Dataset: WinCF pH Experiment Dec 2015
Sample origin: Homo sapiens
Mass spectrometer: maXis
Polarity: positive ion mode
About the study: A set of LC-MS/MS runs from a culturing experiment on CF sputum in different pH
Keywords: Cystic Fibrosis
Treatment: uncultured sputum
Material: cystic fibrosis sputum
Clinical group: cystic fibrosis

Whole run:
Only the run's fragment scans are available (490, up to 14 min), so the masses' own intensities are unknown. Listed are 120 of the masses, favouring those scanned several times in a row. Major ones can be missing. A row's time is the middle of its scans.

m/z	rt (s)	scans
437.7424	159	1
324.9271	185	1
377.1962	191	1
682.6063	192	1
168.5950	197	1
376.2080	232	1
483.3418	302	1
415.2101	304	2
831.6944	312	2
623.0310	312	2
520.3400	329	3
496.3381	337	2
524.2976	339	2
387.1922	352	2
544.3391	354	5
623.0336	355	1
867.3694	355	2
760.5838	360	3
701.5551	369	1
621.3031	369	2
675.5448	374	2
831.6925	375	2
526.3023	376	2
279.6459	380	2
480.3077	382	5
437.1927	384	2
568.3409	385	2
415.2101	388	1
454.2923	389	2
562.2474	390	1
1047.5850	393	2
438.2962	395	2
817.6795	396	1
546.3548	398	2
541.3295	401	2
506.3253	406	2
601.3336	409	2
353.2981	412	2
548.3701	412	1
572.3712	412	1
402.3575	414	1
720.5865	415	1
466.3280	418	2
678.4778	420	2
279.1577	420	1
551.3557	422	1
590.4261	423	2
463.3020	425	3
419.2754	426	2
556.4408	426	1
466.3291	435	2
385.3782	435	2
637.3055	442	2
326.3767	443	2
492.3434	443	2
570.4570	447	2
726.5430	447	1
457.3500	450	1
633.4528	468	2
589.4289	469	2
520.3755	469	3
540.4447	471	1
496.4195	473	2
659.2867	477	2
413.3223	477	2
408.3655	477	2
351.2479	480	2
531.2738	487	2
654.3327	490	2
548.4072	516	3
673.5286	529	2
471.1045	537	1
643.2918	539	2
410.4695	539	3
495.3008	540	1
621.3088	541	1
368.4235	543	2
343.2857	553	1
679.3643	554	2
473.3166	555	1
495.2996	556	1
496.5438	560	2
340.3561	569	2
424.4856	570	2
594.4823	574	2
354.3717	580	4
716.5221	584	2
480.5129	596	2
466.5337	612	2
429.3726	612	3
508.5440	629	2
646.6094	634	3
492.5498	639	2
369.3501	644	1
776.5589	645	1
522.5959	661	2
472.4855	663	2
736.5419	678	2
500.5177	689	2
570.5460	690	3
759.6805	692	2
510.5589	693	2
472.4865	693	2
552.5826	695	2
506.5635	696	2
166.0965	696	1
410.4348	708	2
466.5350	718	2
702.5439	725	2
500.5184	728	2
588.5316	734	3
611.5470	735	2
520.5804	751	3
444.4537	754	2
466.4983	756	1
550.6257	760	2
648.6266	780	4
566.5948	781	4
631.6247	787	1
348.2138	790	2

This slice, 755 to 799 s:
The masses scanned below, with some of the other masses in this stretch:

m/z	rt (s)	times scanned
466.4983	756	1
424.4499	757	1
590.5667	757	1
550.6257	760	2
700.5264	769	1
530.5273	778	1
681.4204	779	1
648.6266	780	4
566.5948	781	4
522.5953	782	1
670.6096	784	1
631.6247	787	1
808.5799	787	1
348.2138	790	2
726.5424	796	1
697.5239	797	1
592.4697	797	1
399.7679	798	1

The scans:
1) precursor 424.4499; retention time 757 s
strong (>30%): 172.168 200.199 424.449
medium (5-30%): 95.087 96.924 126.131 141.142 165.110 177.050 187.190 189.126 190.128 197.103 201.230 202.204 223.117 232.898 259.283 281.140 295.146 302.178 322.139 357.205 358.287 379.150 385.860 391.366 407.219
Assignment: Tentative composition C28H58NO+. A better scan would help confirm this. Much of the strong signal is not assigned to this ion.

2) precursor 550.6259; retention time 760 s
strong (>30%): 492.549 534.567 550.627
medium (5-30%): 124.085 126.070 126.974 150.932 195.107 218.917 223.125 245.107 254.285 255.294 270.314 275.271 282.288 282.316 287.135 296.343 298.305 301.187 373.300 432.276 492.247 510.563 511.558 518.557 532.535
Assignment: Tentative composition C38H80N+. Much of the strong signal is not assigned to this ion.

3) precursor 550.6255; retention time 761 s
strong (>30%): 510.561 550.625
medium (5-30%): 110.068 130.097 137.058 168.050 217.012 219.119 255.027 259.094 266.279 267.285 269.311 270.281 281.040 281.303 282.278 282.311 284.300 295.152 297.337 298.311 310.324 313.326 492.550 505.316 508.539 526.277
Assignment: Tentative composition C38H80N+.

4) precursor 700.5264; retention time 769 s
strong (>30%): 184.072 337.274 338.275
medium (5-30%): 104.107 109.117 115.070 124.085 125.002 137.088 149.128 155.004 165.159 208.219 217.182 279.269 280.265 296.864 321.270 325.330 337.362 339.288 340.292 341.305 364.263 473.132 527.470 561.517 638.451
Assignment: Tentative composition C39H75NO7P+. Estimated probability 0.65.

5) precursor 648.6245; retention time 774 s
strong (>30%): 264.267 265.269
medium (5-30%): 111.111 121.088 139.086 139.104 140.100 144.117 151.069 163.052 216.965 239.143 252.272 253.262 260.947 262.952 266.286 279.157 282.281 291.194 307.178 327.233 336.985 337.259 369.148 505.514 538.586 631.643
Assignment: ceramide; Cer 18:1;O2/24:1; C42H81NO3; [M+H]+.

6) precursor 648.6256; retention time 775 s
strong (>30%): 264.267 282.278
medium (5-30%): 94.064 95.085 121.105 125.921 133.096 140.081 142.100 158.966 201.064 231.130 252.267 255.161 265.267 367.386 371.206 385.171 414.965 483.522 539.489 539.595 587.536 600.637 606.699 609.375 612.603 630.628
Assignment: Fragments are those of a ceramide. Mass fits Cer 18:1;O2/24:1, C42H81NO3, as [M+H]+.

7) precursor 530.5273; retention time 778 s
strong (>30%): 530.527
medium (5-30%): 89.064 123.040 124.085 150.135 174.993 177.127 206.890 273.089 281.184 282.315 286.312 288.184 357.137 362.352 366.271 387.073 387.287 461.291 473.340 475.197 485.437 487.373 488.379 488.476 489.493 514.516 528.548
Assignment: Tentative composition C36H68NO+. A better scan would help confirm this.

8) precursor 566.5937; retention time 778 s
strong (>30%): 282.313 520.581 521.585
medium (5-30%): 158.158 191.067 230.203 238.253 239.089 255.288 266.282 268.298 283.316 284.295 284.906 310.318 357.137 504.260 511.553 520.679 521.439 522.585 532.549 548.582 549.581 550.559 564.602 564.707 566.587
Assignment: Neutral losses: H2O to 548.582. Formula candidates: C36H76N3O+, score 0.11.

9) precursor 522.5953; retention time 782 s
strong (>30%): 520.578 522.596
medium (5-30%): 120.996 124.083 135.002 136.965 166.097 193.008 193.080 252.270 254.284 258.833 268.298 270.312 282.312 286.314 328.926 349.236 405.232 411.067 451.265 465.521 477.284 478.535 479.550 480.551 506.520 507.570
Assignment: Neutral losses: C3H6 to 480.551. Tentative composition C36H76N+.

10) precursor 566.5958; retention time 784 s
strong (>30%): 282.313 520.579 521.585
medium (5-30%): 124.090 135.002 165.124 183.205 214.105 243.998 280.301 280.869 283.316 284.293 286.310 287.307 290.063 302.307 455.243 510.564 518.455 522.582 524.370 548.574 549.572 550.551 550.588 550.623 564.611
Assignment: Formula candidates: C36H76N3O+, score 0.14.

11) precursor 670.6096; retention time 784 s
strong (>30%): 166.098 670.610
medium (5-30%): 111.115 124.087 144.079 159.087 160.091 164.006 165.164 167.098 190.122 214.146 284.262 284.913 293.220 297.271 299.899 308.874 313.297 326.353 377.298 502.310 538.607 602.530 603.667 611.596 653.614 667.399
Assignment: Elutes with scan 5, and the two masses fit one molecule, C42H81NO3, as [M+H]+ there and [M+Na]+ here. That would make the ion C42H81NNaO3+.

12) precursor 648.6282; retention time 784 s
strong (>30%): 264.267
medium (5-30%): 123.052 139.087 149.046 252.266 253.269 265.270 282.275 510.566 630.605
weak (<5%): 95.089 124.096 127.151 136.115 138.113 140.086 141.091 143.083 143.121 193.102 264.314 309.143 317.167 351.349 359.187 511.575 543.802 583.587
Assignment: [M+H]+ of Cer 18:1;O2/24:1, C42H81NO3 (rule-based lipid annotation).

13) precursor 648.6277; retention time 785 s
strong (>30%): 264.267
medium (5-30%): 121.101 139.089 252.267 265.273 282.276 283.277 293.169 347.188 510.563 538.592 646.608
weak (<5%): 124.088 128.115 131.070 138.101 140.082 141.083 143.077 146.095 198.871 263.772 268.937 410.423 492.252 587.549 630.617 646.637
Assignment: Lipid: Cer 18:1;O2/24:1 (C42H81NO3, [M+H]+). Double-bond positions are not determined.

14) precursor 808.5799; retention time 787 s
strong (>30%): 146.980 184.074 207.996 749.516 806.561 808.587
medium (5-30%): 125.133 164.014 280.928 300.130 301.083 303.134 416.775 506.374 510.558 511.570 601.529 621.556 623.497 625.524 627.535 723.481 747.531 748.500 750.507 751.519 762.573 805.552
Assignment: Neutral losses: CH2O2 to 762.573. Ion C46H83NO8P+, likely [M+H]+ of C46H82NO8P; structure open.

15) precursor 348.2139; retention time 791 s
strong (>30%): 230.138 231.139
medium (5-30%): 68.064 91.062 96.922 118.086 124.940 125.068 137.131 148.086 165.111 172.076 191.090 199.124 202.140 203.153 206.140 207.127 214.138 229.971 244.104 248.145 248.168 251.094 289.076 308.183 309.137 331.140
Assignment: By mass alone: 148.086 C8H10N3+, 118.086 C5H12NO2+.

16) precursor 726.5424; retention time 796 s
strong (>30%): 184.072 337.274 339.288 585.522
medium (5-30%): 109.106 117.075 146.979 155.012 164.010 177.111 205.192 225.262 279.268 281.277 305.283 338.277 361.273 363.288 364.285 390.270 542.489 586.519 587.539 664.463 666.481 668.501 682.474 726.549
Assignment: Neutral losses: C2H8NO4P to 585.522. Tentative composition C41H77NO7P+. Estimated probability 0.84.

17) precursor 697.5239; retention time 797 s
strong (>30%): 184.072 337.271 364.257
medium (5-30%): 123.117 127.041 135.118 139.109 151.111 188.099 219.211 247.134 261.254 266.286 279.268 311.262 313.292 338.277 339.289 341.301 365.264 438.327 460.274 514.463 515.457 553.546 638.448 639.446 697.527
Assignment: A weak lead: SM 34:4;O2, C39H73N2O6P, [M+H]+. Estimated probability 0.58.

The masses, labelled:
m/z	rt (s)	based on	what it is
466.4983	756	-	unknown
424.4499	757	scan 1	tentatively C28H58NO+ (the spectrum may be mixed)
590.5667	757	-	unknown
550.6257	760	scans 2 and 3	tentatively C38H80N+ (the spectrum may be mixed)
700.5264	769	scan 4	tentatively C39H75NO7P+
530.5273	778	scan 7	tentatively C36H68NO+
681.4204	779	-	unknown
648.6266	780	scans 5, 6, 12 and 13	Cer 18:1;O2/24:1, C42H81NO3 [M+H]+
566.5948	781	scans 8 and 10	unknown
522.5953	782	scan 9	tentatively C36H76N+
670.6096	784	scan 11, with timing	probably [M+Na]+ of the molecule that gives 648.6266 (Cer 18:1;O2/24:1)
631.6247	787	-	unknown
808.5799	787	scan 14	probably C46H82NO8P [M+H]+
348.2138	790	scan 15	unknown
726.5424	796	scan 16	tentatively C41H77NO7P+
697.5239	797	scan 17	tentatively SM 34:4;O2, C39H73N2O6P [M+H]+
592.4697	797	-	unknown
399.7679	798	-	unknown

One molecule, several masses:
- At 780 s, 2 masses probably come from one molecule, Cer 18:1;O2/24:1 (C42H81NO3): 648.6266 [M+H]+ and 670.6096 [M+Na]+.